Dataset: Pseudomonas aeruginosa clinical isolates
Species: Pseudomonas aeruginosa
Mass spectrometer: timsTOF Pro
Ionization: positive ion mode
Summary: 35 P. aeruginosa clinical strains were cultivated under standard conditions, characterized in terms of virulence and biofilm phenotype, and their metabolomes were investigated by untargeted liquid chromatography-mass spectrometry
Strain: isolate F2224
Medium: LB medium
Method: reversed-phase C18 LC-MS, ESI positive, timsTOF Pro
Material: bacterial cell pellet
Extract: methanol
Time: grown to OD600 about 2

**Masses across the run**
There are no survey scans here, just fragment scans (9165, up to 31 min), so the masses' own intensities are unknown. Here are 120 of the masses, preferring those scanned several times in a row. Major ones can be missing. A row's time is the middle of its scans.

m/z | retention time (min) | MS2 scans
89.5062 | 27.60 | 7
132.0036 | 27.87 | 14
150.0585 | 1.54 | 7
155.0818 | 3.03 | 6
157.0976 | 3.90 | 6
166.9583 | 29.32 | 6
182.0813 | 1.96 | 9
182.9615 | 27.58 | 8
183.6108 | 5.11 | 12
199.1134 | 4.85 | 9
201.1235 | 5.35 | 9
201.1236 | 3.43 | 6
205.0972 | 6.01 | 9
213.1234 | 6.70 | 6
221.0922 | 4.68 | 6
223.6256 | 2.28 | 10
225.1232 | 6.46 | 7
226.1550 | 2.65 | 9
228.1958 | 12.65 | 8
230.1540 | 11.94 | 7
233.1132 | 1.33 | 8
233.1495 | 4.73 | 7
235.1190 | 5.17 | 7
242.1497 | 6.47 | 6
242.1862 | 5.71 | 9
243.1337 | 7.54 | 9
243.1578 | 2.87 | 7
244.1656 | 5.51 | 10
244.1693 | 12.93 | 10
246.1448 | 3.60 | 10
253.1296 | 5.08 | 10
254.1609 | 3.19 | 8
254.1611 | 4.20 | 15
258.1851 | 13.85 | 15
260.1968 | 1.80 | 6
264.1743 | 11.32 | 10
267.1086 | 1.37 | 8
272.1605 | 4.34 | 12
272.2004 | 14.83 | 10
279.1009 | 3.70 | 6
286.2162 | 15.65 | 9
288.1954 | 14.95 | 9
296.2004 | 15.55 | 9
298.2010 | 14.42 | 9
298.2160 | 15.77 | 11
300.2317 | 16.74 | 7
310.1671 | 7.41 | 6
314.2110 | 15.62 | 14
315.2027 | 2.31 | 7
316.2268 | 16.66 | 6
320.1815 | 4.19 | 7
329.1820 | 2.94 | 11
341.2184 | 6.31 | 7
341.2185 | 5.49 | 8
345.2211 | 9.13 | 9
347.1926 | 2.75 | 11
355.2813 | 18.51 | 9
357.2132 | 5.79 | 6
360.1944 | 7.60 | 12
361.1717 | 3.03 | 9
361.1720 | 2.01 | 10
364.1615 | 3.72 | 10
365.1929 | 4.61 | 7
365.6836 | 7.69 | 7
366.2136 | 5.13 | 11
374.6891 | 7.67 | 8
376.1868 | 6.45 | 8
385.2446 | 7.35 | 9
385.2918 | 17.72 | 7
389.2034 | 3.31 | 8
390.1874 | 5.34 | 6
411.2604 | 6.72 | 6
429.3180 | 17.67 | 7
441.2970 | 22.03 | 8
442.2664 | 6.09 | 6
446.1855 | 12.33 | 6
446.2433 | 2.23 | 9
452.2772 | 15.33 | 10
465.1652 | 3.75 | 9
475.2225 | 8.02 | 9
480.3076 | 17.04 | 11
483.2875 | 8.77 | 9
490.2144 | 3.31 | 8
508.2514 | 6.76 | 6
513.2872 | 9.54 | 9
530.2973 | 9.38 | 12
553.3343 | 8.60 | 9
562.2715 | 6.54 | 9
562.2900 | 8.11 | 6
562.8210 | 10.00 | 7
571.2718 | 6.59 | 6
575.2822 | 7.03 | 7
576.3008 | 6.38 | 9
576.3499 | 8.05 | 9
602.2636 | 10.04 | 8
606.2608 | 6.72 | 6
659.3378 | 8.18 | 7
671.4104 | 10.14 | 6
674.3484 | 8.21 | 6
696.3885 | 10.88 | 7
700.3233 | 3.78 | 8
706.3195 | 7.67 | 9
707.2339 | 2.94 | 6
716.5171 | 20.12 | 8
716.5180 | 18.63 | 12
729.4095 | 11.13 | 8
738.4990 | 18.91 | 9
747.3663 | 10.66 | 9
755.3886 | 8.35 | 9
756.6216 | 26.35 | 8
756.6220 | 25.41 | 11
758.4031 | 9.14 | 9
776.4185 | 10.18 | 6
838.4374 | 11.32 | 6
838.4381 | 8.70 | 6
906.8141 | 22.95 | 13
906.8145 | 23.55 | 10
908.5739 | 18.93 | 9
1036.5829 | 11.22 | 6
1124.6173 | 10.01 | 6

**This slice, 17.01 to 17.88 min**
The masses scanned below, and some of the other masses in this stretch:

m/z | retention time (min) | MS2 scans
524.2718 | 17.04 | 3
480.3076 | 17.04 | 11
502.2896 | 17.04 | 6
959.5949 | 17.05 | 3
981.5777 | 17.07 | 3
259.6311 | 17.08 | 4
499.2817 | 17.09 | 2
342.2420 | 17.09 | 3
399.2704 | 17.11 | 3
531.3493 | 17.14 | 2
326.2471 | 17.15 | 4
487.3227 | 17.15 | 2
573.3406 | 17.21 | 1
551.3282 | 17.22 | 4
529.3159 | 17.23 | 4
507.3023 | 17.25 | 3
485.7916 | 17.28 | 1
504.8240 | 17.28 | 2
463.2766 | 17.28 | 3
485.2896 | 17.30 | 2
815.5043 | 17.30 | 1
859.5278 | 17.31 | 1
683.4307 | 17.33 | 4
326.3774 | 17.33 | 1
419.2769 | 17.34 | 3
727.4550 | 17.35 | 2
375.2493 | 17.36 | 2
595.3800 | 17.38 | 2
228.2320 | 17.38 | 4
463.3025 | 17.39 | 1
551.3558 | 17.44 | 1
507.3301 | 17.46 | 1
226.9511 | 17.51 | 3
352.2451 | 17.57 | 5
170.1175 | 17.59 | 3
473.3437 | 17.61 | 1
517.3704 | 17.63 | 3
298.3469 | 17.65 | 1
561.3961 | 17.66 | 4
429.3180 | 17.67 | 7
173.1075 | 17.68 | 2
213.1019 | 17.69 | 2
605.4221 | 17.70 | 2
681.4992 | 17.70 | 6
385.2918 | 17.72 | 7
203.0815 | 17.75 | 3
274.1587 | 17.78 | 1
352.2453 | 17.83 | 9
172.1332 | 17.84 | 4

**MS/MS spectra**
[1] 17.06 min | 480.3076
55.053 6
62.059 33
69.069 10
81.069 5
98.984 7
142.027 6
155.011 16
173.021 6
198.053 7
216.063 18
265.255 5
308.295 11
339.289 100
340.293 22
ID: LPE 18:1, C23H46NO7P, [M+H]+; lysophosphatidylethanolamine by its class-specific fragments.
Peaks:
- 339.289: C21H39O3+
- 308.295: C20H38NO+
- 216.063: C5H15NO6P+
- 198.053: C5H13NO5P+
- 173.021: C3H10O6P+
- 155.011: C3H8O5P+
- 142.027: C2H9NO4P+
- 98.984: H4O4P+
- 62.059: C2H8NO+
- 55.053: C4H7+

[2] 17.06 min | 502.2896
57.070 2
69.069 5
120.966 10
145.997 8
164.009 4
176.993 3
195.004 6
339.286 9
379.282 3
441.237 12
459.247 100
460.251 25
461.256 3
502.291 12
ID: Appears at about the same time as scan 1, and the two masses fit one molecule, C23H46NO7P, as [M+H]+ there and [M+Na]+ here. So this ion is probably C23H46NNaO7P+.
Peaks:
- 502.291: C23H46NNaO7P+ (precursor)
- 459.247: C21H41NaO7P+ (loss of C2H5N)
- 441.237: C21H39NaO6P+ (loss of C2H7NO)
- 339.286: C19H40NaO3+
- 195.004: C3H9NaO6P+
- 164.009: C2H8NNaO4P+
- 145.997: C2H6NNaO3P+
- 69.069: C5H9+

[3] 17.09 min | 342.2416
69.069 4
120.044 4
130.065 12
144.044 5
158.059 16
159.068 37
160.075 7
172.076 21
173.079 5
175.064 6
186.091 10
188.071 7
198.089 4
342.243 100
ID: Likely formula C22H31NO2 ([M+H]+, ion C22H32NO2+). (p = 0.94). Likely class: Quinolines and derivatives.
Peaks:
- 342.243: C22H32NO2+ (precursor)
- 188.071: C11H10NO2+
- 186.091: C12H12NO+
- 172.076: C11H10NO+
- 159.068: C10H9NO+•
- 144.044: C9H6NO+
- 130.065: C9H8N+
- 120.044: C7H6NO+

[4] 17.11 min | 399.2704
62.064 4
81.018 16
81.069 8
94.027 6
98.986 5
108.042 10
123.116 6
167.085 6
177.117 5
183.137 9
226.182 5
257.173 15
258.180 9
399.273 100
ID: Small ions: 81.069 C6H9+.

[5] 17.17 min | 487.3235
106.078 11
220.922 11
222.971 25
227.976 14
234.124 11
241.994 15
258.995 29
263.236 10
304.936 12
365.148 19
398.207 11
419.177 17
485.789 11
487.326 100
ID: Unassigned.

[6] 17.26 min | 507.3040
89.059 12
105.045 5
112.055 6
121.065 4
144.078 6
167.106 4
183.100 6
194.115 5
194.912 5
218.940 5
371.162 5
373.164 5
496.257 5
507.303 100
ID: Small ions: 121.065 C8H9O+, 105.045 C6H5N2+.

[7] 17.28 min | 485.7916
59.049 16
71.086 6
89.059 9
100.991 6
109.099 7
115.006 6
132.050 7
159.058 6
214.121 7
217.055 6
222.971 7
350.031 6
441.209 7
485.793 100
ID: Small ions: 71.086 C5H11+, 59.049 C3H7O+.

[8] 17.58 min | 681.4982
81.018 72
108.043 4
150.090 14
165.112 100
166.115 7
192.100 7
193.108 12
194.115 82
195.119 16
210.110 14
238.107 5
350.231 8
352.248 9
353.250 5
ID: Best ion formula, uncertain: C36H70N2NaO8+. This ion alone may not settle the call. (p = 0.58).
Peaks:
- 353.250: C24H33O2+
- 350.231: C18H33NNaO4+
- 238.107: C12H16NO4+
- 210.110: C9H17NNaO3+
- 194.115: C9H17NNaO2+
- 193.108: C8H17O5+
- 192.100: C9H15NNaO2+
- 165.112: C7H17O4+
- 150.090: C7H13NNaO+
- 108.043: C4H7NNaO+

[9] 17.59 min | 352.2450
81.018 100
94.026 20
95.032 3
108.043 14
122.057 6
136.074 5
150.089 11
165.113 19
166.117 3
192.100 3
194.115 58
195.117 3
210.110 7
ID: Likely formula C18H35NO4 ([M+Na]+, ion C18H35NNaO4+). (p = 0.78).
Chance of each structure for C18H35NO4 [M+Na]+:
- 19% CCCCCCCCC1OOC(CCCCCCCC(N)=O)O1 (in silico)
- 81% none of these
Peaks:
- 210.110: C9H17NNaO3+
- 194.115: C9H17NNaO2+
- 165.113: C7H17O4+
- 150.089: C7H13NNaO+
- 136.074: C6H11NNaO+
- 122.057: C5H9NNaO+
- 108.043: C4H7NNaO+
- 94.026: C3H5NNaO+

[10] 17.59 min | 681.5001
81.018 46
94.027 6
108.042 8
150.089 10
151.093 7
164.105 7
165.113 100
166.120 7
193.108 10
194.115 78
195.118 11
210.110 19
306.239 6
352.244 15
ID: Best ion formula, uncertain: C36H70N2NaO8+. This ion alone may not settle the call. (p = 0.71).
Peaks:
- 306.239: C17H33NNaO2+
- 210.110: C9H17NNaO3+
- 194.115: C9H17NNaO2+
- 193.108: C8H17O5+
- 166.120: C8H17NNaO+
- 165.113: C7H17O4+
- 164.105: C8H15NNaO+
- 150.089: C7H13NNaO+
- 108.042: C4H7NNaO+
- 94.027: C3H5NNaO+

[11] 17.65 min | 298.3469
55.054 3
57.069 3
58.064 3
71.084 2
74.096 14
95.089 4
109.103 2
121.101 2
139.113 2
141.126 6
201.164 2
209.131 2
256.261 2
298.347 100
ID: Ion formula C20H44N+; adduct and structure open.

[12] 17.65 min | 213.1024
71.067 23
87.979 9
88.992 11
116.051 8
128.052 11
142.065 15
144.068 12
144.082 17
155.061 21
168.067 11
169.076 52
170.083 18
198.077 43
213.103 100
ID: Ion formula C13H13N2O+; adduct and structure open. A better scan would help confirm this.

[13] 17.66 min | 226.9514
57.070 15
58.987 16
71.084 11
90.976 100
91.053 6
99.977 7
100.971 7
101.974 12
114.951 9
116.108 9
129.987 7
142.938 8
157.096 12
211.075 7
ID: Likely salt cluster ion. (p = 0.65)

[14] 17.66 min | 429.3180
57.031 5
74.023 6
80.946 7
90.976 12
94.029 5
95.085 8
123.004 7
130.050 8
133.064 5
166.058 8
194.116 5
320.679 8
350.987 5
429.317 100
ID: Small ions: 130.050 C5H8NO3+, 95.085 C7H11+.

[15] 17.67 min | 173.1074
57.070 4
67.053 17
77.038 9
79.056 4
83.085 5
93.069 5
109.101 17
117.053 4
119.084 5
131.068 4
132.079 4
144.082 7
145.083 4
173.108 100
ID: Best ion formula, uncertain: C11H13N2+.

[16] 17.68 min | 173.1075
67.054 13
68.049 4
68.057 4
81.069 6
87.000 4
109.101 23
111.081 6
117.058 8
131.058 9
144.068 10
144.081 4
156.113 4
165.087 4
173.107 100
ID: Best ion formula, uncertain: C11H13N2+.

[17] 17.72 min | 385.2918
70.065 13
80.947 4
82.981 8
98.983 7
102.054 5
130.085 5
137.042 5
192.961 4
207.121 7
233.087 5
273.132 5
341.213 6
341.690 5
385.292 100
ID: Small ions: 102.054 C4H8NO2+, 70.065 C4H8N+. Often a marker: 70.065 (proline immonium); isomers are possible.

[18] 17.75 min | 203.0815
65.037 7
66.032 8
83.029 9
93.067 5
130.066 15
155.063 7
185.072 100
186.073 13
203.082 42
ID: Ion formula C11H11N2O2+; adduct and structure open. A better scan would help confirm this.

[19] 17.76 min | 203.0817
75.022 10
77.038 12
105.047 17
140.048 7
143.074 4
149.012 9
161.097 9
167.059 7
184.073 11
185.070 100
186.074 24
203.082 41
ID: Ion formula C11H11N2O2+; adduct and structure open. A better scan would help confirm this.

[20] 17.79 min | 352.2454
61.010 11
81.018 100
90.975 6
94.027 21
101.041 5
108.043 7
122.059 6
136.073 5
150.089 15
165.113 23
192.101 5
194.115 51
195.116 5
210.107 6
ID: Likely formula C18H35NO4 ([M+Na]+, ion C18H35NNaO4+). (p = 0.75).
Chance of each structure for C18H35NO4 [M+Na]+:
- 19% CCCCCCCCC1OOC(CCCCCCCC(N)=O)O1 (in silico)
- 81% none of these
Peaks:
- 194.115: C9H17NNaO2+
- 165.113: C7H17O4+
- 150.089: C7H13NNaO+
- 136.073: C6H11NNaO+
- 122.059: C5H9NNaO+
- 108.043: C4H7NNaO+
- 94.027: C3H5NNaO+

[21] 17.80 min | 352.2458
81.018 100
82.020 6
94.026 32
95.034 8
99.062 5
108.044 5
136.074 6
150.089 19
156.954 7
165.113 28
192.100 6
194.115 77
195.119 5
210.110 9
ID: Likely formula C18H35NO4 ([M+Na]+, ion C18H35NNaO4+). (p = 0.75).
Chance of each structure for C18H35NO4 [M+Na]+:
- 19% CCCCCCCCC1OOC(CCCCCCCC(N)=O)O1 (in silico)
- 81% none of these
Peaks:
- 210.110: C9H17NNaO3+
- 194.115: C9H17NNaO2+
- 192.100: C9H15NNaO2+
- 165.113: C7H17O4+
- 150.089: C7H13NNaO+
- 136.074: C6H11NNaO+
- 108.044: C6H6NO+
- 95.034: C2H7O4+
- 94.026: C3H5NNaO+

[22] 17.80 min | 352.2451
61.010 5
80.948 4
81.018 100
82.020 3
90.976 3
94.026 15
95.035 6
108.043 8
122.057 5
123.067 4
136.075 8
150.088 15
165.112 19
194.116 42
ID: Likely formula C18H35NO4 ([M+Na]+, ion C18H35NNaO4+). (p = 0.76).
Chance of each structure for C18H35NO4 [M+Na]+:
- 19% CCCCCCCCC1OOC(CCCCCCCC(N)=O)O1 (in silico)
- 81% none of these
Peaks:
- 194.116: C9H17NNaO2+
- 165.112: C7H17O4+
- 122.057: C5H9NNaO+
- 108.043: C4H7NNaO+
- 95.035: C2H7O4+
- 94.026: C3H5NNaO+

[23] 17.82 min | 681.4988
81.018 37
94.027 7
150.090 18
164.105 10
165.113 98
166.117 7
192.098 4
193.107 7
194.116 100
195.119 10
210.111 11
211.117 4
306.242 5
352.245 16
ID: Best ion formula, uncertain: C36H70N2NaO8+. This ion alone may not settle the call. (p = 0.70).
Peaks:
- 306.242: C17H33NNaO2+
- 210.111: C9H17NNaO3+
- 194.116: C9H17NNaO2+
- 193.107: C8H17O5+
- 165.113: C7H17O4+
- 164.105: C8H15NNaO+
- 150.090: C7H13NNaO+
- 94.027: C3H5NNaO+

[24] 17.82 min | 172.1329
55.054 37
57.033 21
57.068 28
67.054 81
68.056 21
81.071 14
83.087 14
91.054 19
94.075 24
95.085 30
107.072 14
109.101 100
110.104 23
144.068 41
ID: Likely formula C9H17NO2 ([M+H]+, ion C9H18NO2+). (p = 0.85).
Chance of each structure for C9H17NO2 [M+H]+:
- 10% gabapentin, NCC1(CC(=O)O)CCCCC1
- 90% none of these
Peaks:
- 109.101: C8H13+ (loss of CH5NO2)
- 95.085: C7H11+ (loss of C2H7NO2)
- 91.054: C7H7+
- 83.087: C6H11+ (loss of C3H7NO2)
- 67.054: C5H7+
- 57.033: C3H5O+
- 55.054: C4H7+

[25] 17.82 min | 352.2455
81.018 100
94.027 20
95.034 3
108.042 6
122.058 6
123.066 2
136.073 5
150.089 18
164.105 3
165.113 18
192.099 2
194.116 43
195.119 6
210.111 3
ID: Likely formula C18H35NO4 ([M+Na]+, ion C18H35NNaO4+). (p = 0.78).
Chance of each structure for C18H35NO4 [M+Na]+:
- 19% CCCCCCCCC1OOC(CCCCCCCC(N)=O)O1 (in silico)
- 81% none of these
Peaks:
- 194.116: C9H17NNaO2+
- 165.113: C7H17O4+
- 150.089: C7H13NNaO+
- 136.073: C6H11NNaO+
- 122.058: C5H9NNaO+
- 108.042: C4H7NNaO+
- 94.027: C3H5NNaO+

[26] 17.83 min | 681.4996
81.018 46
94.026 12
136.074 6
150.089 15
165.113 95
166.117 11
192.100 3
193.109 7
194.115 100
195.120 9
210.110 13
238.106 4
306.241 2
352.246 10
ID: Best ion formula, uncertain: C36H70N2NaO8+. This ion alone may not settle the call. (p = 0.68).
Peaks:
- 352.246: C18H35NNaO4+
- 210.110: C9H17NNaO3+
- 194.115: C9H17NNaO2+
- 165.113: C7H17O4+
- 150.089: C7H13NNaO+
- 136.074: C6H11NNaO+
- 94.026: C3H5NNaO+

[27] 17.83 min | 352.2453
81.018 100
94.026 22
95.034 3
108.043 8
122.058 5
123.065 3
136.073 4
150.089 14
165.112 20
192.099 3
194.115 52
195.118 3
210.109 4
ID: Likely formula C18H35NO4 ([M+Na]+, ion C18H35NNaO4+). (p = 0.78).
Chance of each structure for C18H35NO4 [M+Na]+:
- 19% CCCCCCCCC1OOC(CCCCCCCC(N)=O)O1 (in silico)
- 81% none of these
Peaks:
- 194.115: C9H17NNaO2+
- 165.112: C7H17O4+
- 150.089: C7H13NNaO+
- 122.058: C5H9NNaO+
- 108.043: C4H7NNaO+
- 94.026: C3H5NNaO+

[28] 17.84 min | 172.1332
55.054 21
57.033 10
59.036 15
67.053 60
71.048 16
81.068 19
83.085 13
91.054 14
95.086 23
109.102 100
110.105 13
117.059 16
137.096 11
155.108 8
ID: Likely formula C9H17NO2 ([M+H]+, ion C9H18NO2+). A better scan would help confirm this. (p = 0.81).
Chance of each structure for C9H17NO2 [M+H]+:
- 19% 9-oxononanamide, NC(=O)CCCCCCCC=O
- 81% none of these
Peaks:
- 155.108: C9H15O2+ (loss of NH3)
- 137.096: C9H13O+ (loss of H2O + NH3)
- 109.102: C8H13+ (loss of CH5NO2)
- 95.086: C7H11+ (loss of C2H7NO2)
- 91.054: C7H7+
- 83.085: C6H11+ (loss of C3H7NO2)
- 57.033: C3H5O+
- 55.054: C4H7+

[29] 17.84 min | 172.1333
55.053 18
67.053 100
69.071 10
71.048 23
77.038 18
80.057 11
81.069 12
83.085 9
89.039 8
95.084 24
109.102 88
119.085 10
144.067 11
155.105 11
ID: Ion formula C9H18NO2+; adduct and structure open. A better scan would help confirm this.

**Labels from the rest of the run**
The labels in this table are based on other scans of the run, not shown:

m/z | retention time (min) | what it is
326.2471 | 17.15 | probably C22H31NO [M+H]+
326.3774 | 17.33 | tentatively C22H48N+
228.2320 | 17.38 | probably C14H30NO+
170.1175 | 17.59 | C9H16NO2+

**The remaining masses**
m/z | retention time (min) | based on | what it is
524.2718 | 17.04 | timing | probably [M+2Na-H]+ of the molecule that gives 480.3076 (LPE 18:1)
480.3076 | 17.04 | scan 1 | LPE 18:1, C23H46NO7P [M+H]+
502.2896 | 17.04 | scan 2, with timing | probably [M+Na]+ of the molecule that gives 480.3076 (LPE 18:1)
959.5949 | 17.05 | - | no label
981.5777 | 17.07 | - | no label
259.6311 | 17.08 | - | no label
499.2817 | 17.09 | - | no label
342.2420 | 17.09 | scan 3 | probably C22H31NO2 [M+H]+
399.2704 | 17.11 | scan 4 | no label
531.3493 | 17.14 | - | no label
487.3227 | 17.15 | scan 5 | no label
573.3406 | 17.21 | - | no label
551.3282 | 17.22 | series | likely a PEG-type polymer or detergent, in a series with steps of C2H4O
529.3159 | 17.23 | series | likely a PEG-type polymer or detergent, in a series with steps of C2H4O
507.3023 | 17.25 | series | likely a PEG-type polymer or detergent, in a series with steps of C2H4O
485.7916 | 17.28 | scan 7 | no label
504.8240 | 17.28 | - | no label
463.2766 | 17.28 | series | likely a PEG-type polymer or detergent, in a series with steps of C2H4O
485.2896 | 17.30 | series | likely a PEG-type polymer or detergent, in a series with steps of C2H4O
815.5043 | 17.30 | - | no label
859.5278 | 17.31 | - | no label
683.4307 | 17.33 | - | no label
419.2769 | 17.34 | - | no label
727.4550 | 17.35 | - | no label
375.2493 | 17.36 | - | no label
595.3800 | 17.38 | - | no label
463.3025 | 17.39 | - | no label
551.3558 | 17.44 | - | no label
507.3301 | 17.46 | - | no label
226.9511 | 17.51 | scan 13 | probably a salt cluster ion
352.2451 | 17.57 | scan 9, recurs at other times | probably C18H35NO4 [M+Na]+ (perhaps background, or a peak's tail)
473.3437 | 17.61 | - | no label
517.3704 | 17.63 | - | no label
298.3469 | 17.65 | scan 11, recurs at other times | probably C20H44N+ (perhaps background, or a peak's tail)
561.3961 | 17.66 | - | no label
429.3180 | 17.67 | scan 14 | no label
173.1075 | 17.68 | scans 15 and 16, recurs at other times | tentatively C11H13N2+ (perhaps background, or a peak's tail)
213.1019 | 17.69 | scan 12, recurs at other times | probably C13H13N2O+ (perhaps background, or a peak's tail)
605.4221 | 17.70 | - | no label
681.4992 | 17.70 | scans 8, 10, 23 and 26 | tentatively C36H70N2NaO8+
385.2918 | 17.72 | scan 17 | no label
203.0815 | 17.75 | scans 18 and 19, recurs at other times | probably C11H11N2O2+ (perhaps background, or a peak's tail)
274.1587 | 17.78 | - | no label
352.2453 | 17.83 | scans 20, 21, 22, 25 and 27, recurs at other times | probably C18H35NO4 [M+Na]+ (perhaps background, or a peak's tail)
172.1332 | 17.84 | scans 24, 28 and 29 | probably C9H17NO2 [M+H]+

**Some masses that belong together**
- At 17.04 min, 3 masses probably come from one molecule, LPE 18:1 (C23H46NO7P): 480.3076 [M+H]+, 502.2896 [M+Na]+ and 524.2718 [M+2Na-H]+.